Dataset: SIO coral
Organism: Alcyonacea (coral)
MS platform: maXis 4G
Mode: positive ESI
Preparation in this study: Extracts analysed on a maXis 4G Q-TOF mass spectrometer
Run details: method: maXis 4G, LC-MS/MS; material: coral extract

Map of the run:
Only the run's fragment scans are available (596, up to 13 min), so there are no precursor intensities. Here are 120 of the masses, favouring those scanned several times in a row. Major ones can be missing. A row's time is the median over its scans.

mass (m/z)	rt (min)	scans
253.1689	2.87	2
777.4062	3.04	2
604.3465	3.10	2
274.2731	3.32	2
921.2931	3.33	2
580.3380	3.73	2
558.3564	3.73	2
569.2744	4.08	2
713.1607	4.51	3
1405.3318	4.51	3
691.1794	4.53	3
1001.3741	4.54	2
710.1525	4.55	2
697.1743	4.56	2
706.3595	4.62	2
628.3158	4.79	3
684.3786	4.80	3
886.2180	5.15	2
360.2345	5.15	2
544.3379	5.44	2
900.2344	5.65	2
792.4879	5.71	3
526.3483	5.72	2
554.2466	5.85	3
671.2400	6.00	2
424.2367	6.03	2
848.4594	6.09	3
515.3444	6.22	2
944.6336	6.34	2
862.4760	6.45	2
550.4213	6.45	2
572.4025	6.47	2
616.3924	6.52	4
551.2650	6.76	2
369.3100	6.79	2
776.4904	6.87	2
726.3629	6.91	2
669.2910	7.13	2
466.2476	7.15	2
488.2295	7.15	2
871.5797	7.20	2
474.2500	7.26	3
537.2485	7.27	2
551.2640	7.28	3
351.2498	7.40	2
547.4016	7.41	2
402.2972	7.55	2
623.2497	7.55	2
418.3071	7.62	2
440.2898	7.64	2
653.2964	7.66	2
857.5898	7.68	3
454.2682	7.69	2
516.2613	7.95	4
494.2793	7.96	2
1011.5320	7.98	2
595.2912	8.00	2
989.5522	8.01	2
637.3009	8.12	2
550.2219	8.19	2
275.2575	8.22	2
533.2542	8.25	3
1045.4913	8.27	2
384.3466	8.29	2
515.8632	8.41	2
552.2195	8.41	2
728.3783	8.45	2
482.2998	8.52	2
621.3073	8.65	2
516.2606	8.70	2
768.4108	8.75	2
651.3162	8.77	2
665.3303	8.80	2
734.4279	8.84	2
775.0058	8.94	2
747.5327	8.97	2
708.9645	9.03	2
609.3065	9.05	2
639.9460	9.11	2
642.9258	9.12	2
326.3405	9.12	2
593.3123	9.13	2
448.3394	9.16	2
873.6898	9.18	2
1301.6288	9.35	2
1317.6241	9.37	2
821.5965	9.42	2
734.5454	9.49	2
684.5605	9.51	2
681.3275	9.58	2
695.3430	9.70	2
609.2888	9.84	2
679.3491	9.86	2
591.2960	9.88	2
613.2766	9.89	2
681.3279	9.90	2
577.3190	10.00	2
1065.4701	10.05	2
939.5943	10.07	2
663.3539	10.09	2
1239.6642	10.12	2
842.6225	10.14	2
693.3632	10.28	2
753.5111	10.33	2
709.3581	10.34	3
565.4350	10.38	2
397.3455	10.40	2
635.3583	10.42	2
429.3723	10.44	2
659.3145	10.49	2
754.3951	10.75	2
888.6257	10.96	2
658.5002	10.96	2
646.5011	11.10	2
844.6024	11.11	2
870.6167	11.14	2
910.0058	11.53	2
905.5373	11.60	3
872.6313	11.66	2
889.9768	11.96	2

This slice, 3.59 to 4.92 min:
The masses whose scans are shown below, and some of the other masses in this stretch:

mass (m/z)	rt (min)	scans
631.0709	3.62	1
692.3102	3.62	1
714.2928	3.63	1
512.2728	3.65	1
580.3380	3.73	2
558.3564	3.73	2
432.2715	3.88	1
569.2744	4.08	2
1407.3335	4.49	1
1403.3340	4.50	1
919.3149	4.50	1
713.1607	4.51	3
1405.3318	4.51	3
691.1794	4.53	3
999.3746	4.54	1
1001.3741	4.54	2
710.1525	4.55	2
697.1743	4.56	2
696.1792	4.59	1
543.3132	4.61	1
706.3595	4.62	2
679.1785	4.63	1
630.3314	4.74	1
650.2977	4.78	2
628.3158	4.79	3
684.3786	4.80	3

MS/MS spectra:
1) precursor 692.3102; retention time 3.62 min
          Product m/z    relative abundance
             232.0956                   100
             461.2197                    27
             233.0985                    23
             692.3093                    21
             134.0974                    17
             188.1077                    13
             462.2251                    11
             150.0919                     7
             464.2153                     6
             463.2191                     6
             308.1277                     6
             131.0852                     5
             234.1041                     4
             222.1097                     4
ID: Tentatively Ulongamide C, CCCC1NC(=O)c2csc(n2)C(C)NC(=O)C(Cc2ccccc2)N(C)C(=O)C(Cc2ccc(O)cc2)N(C)C(=O)C(C)OC(=O)C1C or a related isomer (C36H45N5O7S, [M+H]+). Confidence 0.63. Likely class: Peptidomimetics.
Peaks:
692.3093: precursor
232.0956: C13H14NO3+
131.0852: C10H11+

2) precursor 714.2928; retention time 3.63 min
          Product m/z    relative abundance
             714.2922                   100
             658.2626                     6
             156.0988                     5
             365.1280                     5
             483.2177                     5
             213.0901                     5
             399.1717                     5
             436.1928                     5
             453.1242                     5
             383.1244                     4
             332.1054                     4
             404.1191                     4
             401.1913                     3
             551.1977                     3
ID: Elutes with scan 1, and the two masses fit one molecule, C36H45N5O7S, as [M+H]+ there and [M+Na]+ here. Tentatively Ulongamide C, CCCC1NC(=O)c2csc(n2)C(C)NC(=O)C(Cc2ccccc2)N(C)C(=O)C(Cc2ccc(O)cc2)N(C)C(=O)C(C)OC(=O)C1C or a related isomer (C36H45N5O7S, [M+Na]+). Another ion of the same compound would help confirm this. Confidence 0.57.
Peaks:
714.2922: precursor
658.2626: C33H41N5NaO6S+ loss of C3H4O
156.0988: C6H15NNaO2+

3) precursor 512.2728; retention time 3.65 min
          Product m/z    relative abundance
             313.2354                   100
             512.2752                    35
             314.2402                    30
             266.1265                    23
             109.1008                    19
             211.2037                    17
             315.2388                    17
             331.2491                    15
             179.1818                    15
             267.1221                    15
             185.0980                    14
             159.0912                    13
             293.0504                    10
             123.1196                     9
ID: Small ions: 159.0912 C10H11N2+, 109.1008 C8H13+.

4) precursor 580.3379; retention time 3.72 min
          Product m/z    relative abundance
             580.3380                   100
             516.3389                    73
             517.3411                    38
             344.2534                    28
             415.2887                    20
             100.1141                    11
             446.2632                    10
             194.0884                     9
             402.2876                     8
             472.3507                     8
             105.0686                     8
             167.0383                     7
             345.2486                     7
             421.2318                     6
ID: Best ion formula, uncertain: C28H51N3NaO6S+. This scan alone may not settle the call. Confidence 0.80.
Peaks:
580.3380: precursor
516.3389: C27H47N3NaO5+ loss of CH4OS
345.2486: C19H34N2NaO2+
194.0884: C7H13N3NaO2+
105.0686: C8H9+

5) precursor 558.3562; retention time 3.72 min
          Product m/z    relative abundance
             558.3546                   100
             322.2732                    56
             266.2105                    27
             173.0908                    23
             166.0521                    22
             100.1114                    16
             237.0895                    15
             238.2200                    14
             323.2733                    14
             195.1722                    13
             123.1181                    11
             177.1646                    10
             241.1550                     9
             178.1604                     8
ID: Best ion formula, uncertain: C28H52N3O6S+. Another ion of the same compound would help confirm this. Confidence 0.80.
Peaks:
558.3546: precursor
322.2732: C20H36NO2+
266.2105: C16H28NO2+
241.1550: C12H21N2O3+
173.0908: C7H13N2O3+
166.0521: C5H12NO3S+
100.1114: C6H14N+

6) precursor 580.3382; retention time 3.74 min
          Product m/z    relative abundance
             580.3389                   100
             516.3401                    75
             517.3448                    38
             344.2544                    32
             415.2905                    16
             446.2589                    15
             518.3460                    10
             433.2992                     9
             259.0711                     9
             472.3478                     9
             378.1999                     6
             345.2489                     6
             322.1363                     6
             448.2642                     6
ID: Best ion formula, uncertain: C28H51N3NaO6S+. Confidence 0.82.
Peaks:
580.3389: precursor
517.3448: C27H48N3NaO5+•
472.3478: C26H47N3NaO3+
415.2905: C23H40N2NaO3+
378.1999: C17H29N3NaO5+
345.2489: C19H34N2NaO2+
322.1363: C13H21N3NaO5+

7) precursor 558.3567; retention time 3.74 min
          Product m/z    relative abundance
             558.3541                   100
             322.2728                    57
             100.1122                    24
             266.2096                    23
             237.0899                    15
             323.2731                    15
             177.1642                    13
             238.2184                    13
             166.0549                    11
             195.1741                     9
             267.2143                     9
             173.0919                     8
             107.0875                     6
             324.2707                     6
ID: Best ion formula, uncertain: C28H52N3O6S+. Another ion of the same compound would help confirm this. Confidence 0.80.
Peaks:
558.3541: precursor
324.2707: C20H38NS+
322.2728: C20H36NO2+
266.2096: C16H28NO2+
195.1741: C13H23O+
177.1642: C13H21+
173.0919: C7H13N2O3+
166.0549: C8H10N2S+•
100.1122: C6H14N+

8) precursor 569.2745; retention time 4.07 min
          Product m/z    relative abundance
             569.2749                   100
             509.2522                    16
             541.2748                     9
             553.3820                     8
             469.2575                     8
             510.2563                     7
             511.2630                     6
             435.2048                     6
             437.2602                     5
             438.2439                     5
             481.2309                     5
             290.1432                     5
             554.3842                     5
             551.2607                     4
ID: Best ion formula, uncertain: C33H37N4O5+. This scan alone may not settle the call.

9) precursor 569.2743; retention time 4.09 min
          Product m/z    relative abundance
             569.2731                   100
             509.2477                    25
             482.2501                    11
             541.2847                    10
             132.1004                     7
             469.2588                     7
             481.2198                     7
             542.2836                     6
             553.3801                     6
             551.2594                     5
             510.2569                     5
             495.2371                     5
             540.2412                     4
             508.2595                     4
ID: Best ion formula, uncertain: C33H37N4O5+. This scan alone may not settle the call.

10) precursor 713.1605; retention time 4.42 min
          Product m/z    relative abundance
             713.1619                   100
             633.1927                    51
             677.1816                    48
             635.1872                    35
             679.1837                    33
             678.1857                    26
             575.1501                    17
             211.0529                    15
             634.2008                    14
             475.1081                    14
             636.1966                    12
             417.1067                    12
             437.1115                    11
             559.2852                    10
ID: Best ion formula, uncertain: C29H40Cl2N4NaO7S2+. Confidence 0.58.
Possible structures for C29H40Cl2N4O7S2 [M+Na]+ (probability):
Lyngbyabellin A, CCC(C)C1N=C(O)CN=C(O)c2csc(n2)C(C(C)(C)O)OC(=O)C(C)(C)C(CCCC(C)(Cl)Cl)OC(=O)c2csc1n2 0.19
not listed 0.81
Peaks:
713.1619: precursor
677.1816: C29H39ClN4NaO7S2+ loss of HCl
635.1872: C28H39ClN3NaO6S2+•
633.1927: C28H39ClN4NaO5S2+ loss of CHClO2

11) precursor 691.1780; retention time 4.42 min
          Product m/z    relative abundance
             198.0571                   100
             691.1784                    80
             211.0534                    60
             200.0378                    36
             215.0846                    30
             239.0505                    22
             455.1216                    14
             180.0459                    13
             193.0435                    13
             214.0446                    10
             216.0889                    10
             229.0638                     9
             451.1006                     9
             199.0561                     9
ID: Ion C29H41Cl2N4O7S2+, likely [M+H]+ of C29H40Cl2N4O7S2; structure open. Confidence 0.75.
Possible structures for C29H40Cl2N4O7S2 [M+H]+ (probability):
Lyngbyabellin A, CCC(C)C1N=C(O)CN=C(O)c2csc(n2)C(C(C)(C)O)OC(=O)C(C)(C)C(CCCC(C)(Cl)Cl)OC(=O)c2csc1n2 0.16
not listed 0.84
Peaks:
691.1784: precursor
200.0378: C8H10NO3S+
198.0571: C9H12NO2S+
193.0435: C8H14ClOS+

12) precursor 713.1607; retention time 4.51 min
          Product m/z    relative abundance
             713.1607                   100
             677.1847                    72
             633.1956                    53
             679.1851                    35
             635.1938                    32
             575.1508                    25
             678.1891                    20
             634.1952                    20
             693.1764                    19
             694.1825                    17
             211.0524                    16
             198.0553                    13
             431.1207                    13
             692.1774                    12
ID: Appears at about the same time as scan 11, and together they fit one molecule, C29H40Cl2N4O7S2, as [M+H]+ there and [M+Na]+ here. The ion is then C29H40Cl2N4NaO7S2+.
Peaks:
713.1607: precursor
677.1847: C29H39ClN4NaO7S2+ loss of HCl
635.1938: C29H40Cl2N3NaO5S+•

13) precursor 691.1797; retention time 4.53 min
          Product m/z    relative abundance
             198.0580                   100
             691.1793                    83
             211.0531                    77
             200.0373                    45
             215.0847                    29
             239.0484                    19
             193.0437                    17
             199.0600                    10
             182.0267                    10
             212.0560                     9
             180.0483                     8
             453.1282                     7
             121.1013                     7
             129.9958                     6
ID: Ion C29H41Cl2N4O7S2+, likely [M+H]+ of C29H40Cl2N4O7S2; structure open. Confidence 0.78.
Possible structures for C29H40Cl2N4O7S2 [M+H]+ (probability):
Lyngbyabellin A, CCC(C)C1N=C(O)CN=C(O)c2csc(n2)C(C(C)(C)O)OC(=O)C(C)(C)C(CCCC(C)(Cl)Cl)OC(=O)c2csc1n2 0.16
not listed 0.84
Peaks:
691.1793: precursor
200.0373: C8H10NO3S+
198.0580: C9H12NO2S+
193.0437: C8H14ClOS+
182.0267: C8H8NO2S+
129.9958: C4H4NO2S+
121.1013: C9H13+

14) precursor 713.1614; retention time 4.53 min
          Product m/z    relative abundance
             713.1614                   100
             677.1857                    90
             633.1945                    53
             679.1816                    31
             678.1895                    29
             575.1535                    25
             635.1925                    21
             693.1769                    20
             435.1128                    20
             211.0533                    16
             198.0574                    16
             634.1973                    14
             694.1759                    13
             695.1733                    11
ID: Appears at about the same time as scan 11, and the two masses fit one molecule, C29H40Cl2N4O7S2, as [M+H]+ there and [M+Na]+ here. The ion is then C29H40Cl2N4NaO7S2+.

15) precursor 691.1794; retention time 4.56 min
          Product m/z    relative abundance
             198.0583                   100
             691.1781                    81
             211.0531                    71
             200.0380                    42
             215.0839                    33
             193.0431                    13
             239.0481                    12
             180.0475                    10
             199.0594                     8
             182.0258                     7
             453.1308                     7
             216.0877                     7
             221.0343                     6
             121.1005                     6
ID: Ion C29H41Cl2N4O7S2+, likely [M+H]+ of C29H40Cl2N4O7S2; structure open. Confidence 0.78.
Possible structures for C29H40Cl2N4O7S2 [M+H]+ (probability):
Lyngbyabellin A, CCC(C)C1N=C(O)CN=C(O)c2csc(n2)C(C(C)(C)O)OC(=O)C(C)(C)C(CCCC(C)(Cl)Cl)OC(=O)c2csc1n2 0.16
not listed 0.84
Peaks:
691.1781: precursor
198.0583: C9H12NO2S+
193.0431: C9H9N2OS+
182.0258: C8H8NO2S+
180.0475: C9H10NOS+
121.1005: C9H13+

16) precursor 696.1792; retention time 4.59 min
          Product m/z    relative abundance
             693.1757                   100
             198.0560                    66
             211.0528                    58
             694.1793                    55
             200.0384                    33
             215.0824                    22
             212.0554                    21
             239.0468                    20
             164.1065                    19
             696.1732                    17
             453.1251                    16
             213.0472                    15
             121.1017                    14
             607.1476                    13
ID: Small ions: 164.1065 C10H14NO+.

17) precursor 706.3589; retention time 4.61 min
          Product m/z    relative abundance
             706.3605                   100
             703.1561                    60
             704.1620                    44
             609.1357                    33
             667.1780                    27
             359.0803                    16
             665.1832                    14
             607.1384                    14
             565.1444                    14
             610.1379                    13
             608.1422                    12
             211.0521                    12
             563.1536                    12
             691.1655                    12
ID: Best ion formula, uncertain: C36H53N5NaO6S+. Another ion of the same compound would help confirm this. Some main peaks are unassigned, so the spectrum may be mixed.

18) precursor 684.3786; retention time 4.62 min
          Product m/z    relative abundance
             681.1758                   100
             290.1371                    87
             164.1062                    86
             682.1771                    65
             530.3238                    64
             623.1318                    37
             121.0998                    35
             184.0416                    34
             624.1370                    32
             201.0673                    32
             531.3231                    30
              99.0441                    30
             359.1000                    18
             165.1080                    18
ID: Ion C36H54N5O6S+, likely [M+H]+ of C36H53N5O6S; structure open. Confidence 0.74. Likely class: Carboxylic acids and derivatives.
Possible structures for C36H53N5O6S [M+H]+ (probability):
Lyngbyapeptin D, COC(C)=CC(=O)N(C)C(Cc1ccc(OC)cc1)C(=O)N(C)C(CC(C)C)C(=O)N(C)C(C(=O)N1CCCC1c1nccs1)C(C)C 0.38
15-norlyngbyapeptin A, CCC(C)C(C(=O)N1CCCC1c1nccs1)N(C)C(=O)C(CC(C)C)N(C)C(=O)C(Cc1ccc(O)cc1)N(C)C(=O)C=C(C)OC 0.06
not listed 0.56
Peaks:
531.3231: C30H47N2O4S+
290.1371: C16H20NO4+
201.0673: C6H11N5OS+•
184.0416: C8H10NO2S+
164.1062: C10H14NO+
121.0998: C9H13+
99.0441: C5H7O2+

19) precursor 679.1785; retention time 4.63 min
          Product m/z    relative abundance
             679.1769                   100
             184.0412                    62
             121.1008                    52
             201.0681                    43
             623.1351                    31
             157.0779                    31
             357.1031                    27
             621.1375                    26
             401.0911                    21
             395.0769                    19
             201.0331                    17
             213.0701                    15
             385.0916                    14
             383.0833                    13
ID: [M+H]+ of C28H40Cl2N4O7S2, probably CC(C)C1NC(=O)CNC(=O)C2CSC(=N2)C(C(C)(C)O)OC(=O)C(C)(C)C(CCCC(C)(Cl)Cl)OC(=O)c2csc1n2. Confidence 0.71.
Possible structures for C28H40Cl2N4O7S2 [M+H]+ (probability):
CC(C)C1NC(=O)CNC(=O)C2CSC(=N2)C(C(C)(C)O)OC(=O)C(C)(C)C(CCCC(C)(Cl)Cl)OC(=O)c2csc1n2 0.71
not listed 0.29
Peaks:
679.1769: precursor
621.1375: C25H35Cl2N4O6S2+ loss of C3H6O
121.1008: C9H13+

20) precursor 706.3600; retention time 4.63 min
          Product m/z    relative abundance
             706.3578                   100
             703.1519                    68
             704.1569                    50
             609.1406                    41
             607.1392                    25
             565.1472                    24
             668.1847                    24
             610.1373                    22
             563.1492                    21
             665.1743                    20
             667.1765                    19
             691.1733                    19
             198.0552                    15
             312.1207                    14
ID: Best ion formula, uncertain: C36H53N5NaO6S+. Another ion of the same compound would help confirm this. Some main peaks are unassigned, so the spectrum may be mixed.

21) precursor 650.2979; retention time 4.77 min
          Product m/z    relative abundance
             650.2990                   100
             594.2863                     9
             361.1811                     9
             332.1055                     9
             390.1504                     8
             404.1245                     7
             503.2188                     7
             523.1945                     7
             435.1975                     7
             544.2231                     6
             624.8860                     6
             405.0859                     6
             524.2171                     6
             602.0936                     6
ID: Best ion formula, uncertain: C32H45N5NaO6S+. Another ion of the same compound would help confirm this. Confidence 0.81.
Peaks:
650.2990: precursor
523.1945: C25H32N4NaO5S+

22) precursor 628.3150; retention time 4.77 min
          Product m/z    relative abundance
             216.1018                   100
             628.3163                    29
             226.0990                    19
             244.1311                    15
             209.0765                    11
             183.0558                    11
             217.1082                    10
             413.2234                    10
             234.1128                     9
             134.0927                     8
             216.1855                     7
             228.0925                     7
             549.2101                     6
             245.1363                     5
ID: Tentatively Ulongamide A, CCCC1NC(=O)c2csc(n2)C(C)NC(=O)C(C(C)C)N(C)C(=O)C(Cc2ccccc2)N(C)C(=O)C(C)OC(=O)C1C or a related isomer (C32H45N5O6S, [M+H]+). Confidence 0.51.
Possible structures for C32H45N5O6S [M+H]+ (probability):
Ulongamide A, CCCC1NC(=O)c2csc(n2)C(C)NC(=O)C(C(C)C)N(C)C(=O)C(Cc2ccccc2)N(C)C(=O)C(C)OC(=O)C1C 0.35
CCCC1NC(=O)c2cnc(s2)C(C)NC(=O)C(C(C)C)N(C)C(=O)C(Cc2ccccc2)N(C)C(=O)C(C)OC(=O)C1C 0.13
guineamide B, CC1NC(=O)C(Cc2ccccc2)N(C)C(=O)C(C(C)C)N(C)C(=O)C(C(C)C)OC(=O)C(C)C(C)NC(=O)c2csc1n2 0.03
not listed 0.49
Peaks:
628.3163: precursor
413.2234: C24H33N2O2S+
234.1128: C13H16NO3+
226.0990: C10H16N3OS+
217.1082: C11H13N4O+
216.1018: C13H14NO2+
209.0765: C6H13N2O6+
134.0927: C4H12N3O2+

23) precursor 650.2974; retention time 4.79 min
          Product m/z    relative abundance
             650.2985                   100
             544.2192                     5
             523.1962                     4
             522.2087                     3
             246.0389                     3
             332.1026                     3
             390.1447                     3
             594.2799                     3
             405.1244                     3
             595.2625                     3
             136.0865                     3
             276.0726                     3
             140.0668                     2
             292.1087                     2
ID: Elutes with scan 22, and the two masses fit one molecule, C32H45N5O6S, as [M+H]+ there and [M+Na]+ here. Tentatively Ulongamide A, CCCC1NC(=O)c2csc(n2)C(C)NC(=O)C(C(C)C)N(C)C(=O)C(Cc2ccccc2)N(C)C(=O)C(C)OC(=O)C1C or a related isomer (C32H45N5O6S, [M+Na]+). Another ion of the same compound would help confirm this. Confidence 0.50.
Peaks:
650.2985: precursor
594.2799: C30H43N4NaO5S+•
523.1962: C25H32N4NaO5S+
136.0865: C7H10N3+

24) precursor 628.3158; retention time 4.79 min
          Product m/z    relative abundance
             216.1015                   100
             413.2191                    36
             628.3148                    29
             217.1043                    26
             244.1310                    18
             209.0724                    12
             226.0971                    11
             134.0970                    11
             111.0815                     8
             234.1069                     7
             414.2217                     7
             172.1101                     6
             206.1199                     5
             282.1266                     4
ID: Tentatively Ulongamide A, CCCC1NC(=O)c2csc(n2)C(C)NC(=O)C(C(C)C)N(C)C(=O)C(Cc2ccccc2)N(C)C(=O)C(C)OC(=O)C1C or a related isomer (C32H45N5O6S, [M+H]+). Confidence 0.51.
Possible structures for C32H45N5O6S [M+H]+ (probability):
Ulongamide A, CCCC1NC(=O)c2csc(n2)C(C)NC(=O)C(C(C)C)N(C)C(=O)C(Cc2ccccc2)N(C)C(=O)C(C)OC(=O)C1C 0.35
CCCC1NC(=O)c2cnc(s2)C(C)NC(=O)C(C(C)C)N(C)C(=O)C(Cc2ccccc2)N(C)C(=O)C(C)OC(=O)C1C 0.13
guineamide B, CC1NC(=O)C(Cc2ccccc2)N(C)C(=O)C(C(C)C)N(C)C(=O)C(C(C)C)OC(=O)C(C)C(C)NC(=O)c2csc1n2 0.03
not listed 0.49
Peaks:
628.3148: precursor
234.1069: C8H16N3O5+
216.1015: C13H14NO2+
209.0724: C8H11N5S+•
206.1199: C9H20NO2S+
134.0970: C9H12N+

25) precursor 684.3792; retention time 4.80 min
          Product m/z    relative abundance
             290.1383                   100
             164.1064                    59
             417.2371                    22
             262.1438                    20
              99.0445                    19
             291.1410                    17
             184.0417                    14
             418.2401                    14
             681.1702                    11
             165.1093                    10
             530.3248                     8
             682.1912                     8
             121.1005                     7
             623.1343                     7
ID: Tentatively Lyngbyapeptin D, COC(C)=CC(=O)N(C)C(Cc1ccc(OC)cc1)C(=O)N(C)C(CC(C)C)C(=O)N(C)C(C(=O)N1CCCC1c1nccs1)C(C)C or a related isomer (C36H53N5O6S, [M+H]+). Confidence 0.51. Likely class: Carboxylic acids and derivatives.
Possible structures for C36H53N5O6S [M+H]+ (probability):
Lyngbyapeptin D, COC(C)=CC(=O)N(C)C(Cc1ccc(OC)cc1)C(=O)N(C)C(CC(C)C)C(=O)N(C)C(C(=O)N1CCCC1c1nccs1)C(C)C 0.41
not listed 0.59
Peaks:
418.2401: C24H36NO3S+
417.2371: C23H33N2O5+
262.1438: C15H20NO3+
184.0417: C8H10NO2S+
164.1064: C10H14NO+
121.1005: C9H13+
99.0445: C5H7O2+

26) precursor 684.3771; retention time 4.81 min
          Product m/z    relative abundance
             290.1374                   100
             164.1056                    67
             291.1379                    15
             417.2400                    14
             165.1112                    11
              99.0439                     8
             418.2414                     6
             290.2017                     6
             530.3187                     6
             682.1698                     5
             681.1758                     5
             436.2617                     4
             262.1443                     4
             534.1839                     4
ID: Tentatively Lyngbyapeptin D, COC(C)=CC(=O)N(C)C(Cc1ccc(OC)cc1)C(=O)N(C)C(CC(C)C)C(=O)N(C)C(C(=O)N1CCCC1c1nccs1)C(C)C or a related isomer (C36H53N5O6S, [M+H]+). Confidence 0.51. Likely class: Carboxylic acids and derivatives.
Possible structures for C36H53N5O6S [M+H]+ (probability):
Lyngbyapeptin D, COC(C)=CC(=O)N(C)C(Cc1ccc(OC)cc1)C(=O)N(C)C(CC(C)C)C(=O)N(C)C(C(=O)N1CCCC1c1nccs1)C(C)C 0.41
not listed 0.59
Peaks:
436.2617: C23H38N3O3S+
290.1374: C16H20NO4+
164.1056: C10H14NO+
99.0439: C5H7O2+

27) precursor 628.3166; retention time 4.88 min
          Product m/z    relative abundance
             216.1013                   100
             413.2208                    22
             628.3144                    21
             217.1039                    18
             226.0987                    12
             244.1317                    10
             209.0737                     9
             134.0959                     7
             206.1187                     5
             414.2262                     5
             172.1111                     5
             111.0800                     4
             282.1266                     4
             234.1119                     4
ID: Tentatively Ulongamide A, CCCC1NC(=O)c2csc(n2)C(C)NC(=O)C(C(C)C)N(C)C(=O)C(Cc2ccccc2)N(C)C(=O)C(C)OC(=O)C1C or a related isomer (C32H45N5O6S, [M+H]+). Confidence 0.51.
Possible structures for C32H45N5O6S [M+H]+ (probability):
Ulongamide A, CCCC1NC(=O)c2csc(n2)C(C)NC(=O)C(C(C)C)N(C)C(=O)C(Cc2ccccc2)N(C)C(=O)C(C)OC(=O)C1C 0.35
CCCC1NC(=O)c2cnc(s2)C(C)NC(=O)C(C(C)C)N(C)C(=O)C(Cc2ccccc2)N(C)C(=O)C(C)OC(=O)C1C 0.13
guineamide B, CC1NC(=O)C(Cc2ccccc2)N(C)C(=O)C(C(C)C)N(C)C(=O)C(C(C)C)OC(=O)C(C)C(C)NC(=O)c2csc1n2 0.03
not listed 0.49
Peaks:
628.3144: precursor
244.1317: C15H18NO2+
234.1119: C13H16NO3+
216.1013: C13H14NO2+
209.0737: C10H13N2OS+
172.1111: C12H14N+
134.0959: C9H12N+
111.0800: C7H11O+

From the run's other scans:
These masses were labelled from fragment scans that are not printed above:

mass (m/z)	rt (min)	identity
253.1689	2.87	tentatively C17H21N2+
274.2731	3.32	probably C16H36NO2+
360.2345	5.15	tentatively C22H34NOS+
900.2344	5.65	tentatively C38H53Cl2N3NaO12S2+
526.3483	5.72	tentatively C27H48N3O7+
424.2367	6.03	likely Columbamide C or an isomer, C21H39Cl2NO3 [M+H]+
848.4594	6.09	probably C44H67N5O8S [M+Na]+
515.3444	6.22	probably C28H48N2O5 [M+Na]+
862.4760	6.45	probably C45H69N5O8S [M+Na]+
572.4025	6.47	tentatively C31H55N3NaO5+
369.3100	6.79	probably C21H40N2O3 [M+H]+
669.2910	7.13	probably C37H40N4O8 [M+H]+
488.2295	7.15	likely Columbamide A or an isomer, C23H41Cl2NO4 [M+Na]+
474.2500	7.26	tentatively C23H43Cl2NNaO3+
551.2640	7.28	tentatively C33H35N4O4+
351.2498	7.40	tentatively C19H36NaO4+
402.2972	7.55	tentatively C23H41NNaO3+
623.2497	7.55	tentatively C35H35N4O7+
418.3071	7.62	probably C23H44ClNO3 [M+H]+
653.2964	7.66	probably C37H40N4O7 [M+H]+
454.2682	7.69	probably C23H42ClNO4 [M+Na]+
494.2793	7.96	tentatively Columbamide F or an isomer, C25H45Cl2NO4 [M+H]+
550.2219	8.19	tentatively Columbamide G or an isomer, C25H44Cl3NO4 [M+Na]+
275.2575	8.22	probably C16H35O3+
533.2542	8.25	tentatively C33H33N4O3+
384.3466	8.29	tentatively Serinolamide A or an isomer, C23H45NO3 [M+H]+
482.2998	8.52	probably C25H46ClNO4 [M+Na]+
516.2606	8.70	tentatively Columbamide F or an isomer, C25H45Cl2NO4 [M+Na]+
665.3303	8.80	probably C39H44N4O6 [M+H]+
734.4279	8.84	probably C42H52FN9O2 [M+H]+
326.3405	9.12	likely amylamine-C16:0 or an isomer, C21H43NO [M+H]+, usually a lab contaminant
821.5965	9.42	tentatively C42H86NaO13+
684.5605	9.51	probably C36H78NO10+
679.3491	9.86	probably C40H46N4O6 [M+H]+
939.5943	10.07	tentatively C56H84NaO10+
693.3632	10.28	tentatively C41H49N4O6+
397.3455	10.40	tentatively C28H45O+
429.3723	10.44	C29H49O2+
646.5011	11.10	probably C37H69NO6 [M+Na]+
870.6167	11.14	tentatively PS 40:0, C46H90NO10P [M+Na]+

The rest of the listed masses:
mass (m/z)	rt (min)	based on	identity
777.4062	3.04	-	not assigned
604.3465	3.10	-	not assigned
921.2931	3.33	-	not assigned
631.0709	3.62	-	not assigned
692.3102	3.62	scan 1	tentatively Ulongamide C or an isomer, C36H45N5O7S [M+H]+
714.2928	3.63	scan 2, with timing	probably [M+Na]+ of the molecule that gives 692.3102 (tentatively Ulongamide C or an isomer)
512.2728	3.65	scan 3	not assigned
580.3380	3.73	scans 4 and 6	tentatively C28H51N3NaO6S+
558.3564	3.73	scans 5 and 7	tentatively C28H52N3O6S+
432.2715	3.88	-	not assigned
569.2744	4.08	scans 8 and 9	tentatively C33H37N4O5+
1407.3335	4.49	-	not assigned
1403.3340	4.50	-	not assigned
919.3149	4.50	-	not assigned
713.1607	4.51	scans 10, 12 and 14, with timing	probably [M+Na]+ of the molecule that gives 691.1794 (C29H40Cl2N4O7S2)
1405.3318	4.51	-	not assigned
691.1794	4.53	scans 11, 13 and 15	probably C29H40Cl2N4O7S2 [M+H]+
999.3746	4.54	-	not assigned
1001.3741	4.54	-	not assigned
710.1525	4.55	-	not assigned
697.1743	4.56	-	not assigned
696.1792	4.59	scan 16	not assigned
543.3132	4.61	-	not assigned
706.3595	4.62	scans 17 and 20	tentatively C36H53N5NaO6S+ (the spectrum may be mixed)
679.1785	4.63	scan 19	likely CC(C)C1NC(=O)CNC(=O)C2CSC(=N2)C(C(C)(C)O)OC(=O)C(C)(C)C(CCCC(C)(Cl)Cl)OC(=O)c2csc1n2, C28H40Cl2N4O7S2 [M+H]+
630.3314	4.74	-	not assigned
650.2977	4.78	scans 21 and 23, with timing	probably [M+Na]+ of the molecule that gives 628.3158 (tentatively Ulongamide A or an isomer)
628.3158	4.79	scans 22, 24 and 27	tentatively Ulongamide A or an isomer, C32H45N5O6S [M+H]+
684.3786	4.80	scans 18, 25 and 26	tentatively Lyngbyapeptin D or an isomer, C36H53N5O6S [M+H]+
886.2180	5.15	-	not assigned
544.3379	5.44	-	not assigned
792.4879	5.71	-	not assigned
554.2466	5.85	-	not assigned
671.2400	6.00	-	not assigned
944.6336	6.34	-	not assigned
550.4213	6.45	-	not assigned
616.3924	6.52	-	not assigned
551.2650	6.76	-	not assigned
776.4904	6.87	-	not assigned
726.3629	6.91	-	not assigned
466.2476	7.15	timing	probably [M+H]+ of the molecule that gives 488.2295 (likely Columbamide A or an isomer)
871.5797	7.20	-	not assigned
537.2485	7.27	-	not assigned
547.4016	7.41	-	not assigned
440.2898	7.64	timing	probably [M+Na]+ of the molecule that gives 418.3071 (C23H44ClNO3)
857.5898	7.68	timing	probably [2M+Na]+ of the molecule that gives 418.3071 (C23H44ClNO3)
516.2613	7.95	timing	probably [M+Na]+ of the molecule that gives 494.2793 (tentatively Columbamide F or an isomer)
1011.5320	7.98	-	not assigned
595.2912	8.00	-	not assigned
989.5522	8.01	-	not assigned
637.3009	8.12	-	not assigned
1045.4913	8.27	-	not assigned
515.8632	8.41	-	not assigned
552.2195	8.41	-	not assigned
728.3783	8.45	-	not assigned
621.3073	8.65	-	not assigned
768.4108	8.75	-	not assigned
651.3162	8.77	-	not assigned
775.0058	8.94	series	probably an ethoxylated polymer, in a series with steps of C2H4O
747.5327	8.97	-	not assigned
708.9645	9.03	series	probably an ethoxylated polymer, in a series with steps of C2H4O
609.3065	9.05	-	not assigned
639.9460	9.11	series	probably an ethoxylated polymer, in a series with steps of C2H4O
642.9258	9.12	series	probably an ethoxylated polymer, in a series with steps of C2H4O
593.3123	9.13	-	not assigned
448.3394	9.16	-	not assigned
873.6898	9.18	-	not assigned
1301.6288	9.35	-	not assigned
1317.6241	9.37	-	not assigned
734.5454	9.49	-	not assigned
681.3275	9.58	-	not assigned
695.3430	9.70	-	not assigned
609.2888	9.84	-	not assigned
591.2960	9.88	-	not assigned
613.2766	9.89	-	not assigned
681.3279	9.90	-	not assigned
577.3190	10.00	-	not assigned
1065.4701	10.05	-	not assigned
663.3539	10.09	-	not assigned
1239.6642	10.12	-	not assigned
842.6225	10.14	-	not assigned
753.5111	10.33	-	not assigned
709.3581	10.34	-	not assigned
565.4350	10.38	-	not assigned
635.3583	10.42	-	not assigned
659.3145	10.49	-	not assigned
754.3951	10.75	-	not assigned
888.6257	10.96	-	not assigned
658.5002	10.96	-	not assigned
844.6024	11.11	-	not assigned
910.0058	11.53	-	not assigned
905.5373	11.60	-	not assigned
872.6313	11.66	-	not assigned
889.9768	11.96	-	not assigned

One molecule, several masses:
- At 3.62 min, 2 masses probably come from one molecule, tentatively Ulongamide C or an isomer (C36H45N5O7S): 692.3102 [M+H]+ and 714.2928 [M+Na]+.
- At 4.53 min, 2 masses probably come from one molecule, C29H40Cl2N4O7S2: 691.1794 [M+H]+ and 713.1607 [M+Na]+.
- At 4.79 min, 2 masses probably come from one molecule, tentatively Ulongamide A or an isomer (C32H45N5O6S): 628.3158 [M+H]+ and 650.2977 [M+Na]+.
- At 7.15 min, 2 masses probably come from one molecule, likely Columbamide A or an isomer (C23H41Cl2NO4): 488.2295 [M+Na]+ and 466.2476 [M+H]+.
- At 7.62 min, 3 masses probably come from one molecule, C23H44ClNO3: 418.3071 [M+H]+, 440.2898 [M+Na]+ and 857.5898 [2M+Na]+.
- At 7.96 min, 2 masses probably come from one molecule, tentatively Columbamide F or an isomer (C25H45Cl2NO4): 494.2793 [M+H]+ and 516.2613 [M+Na]+.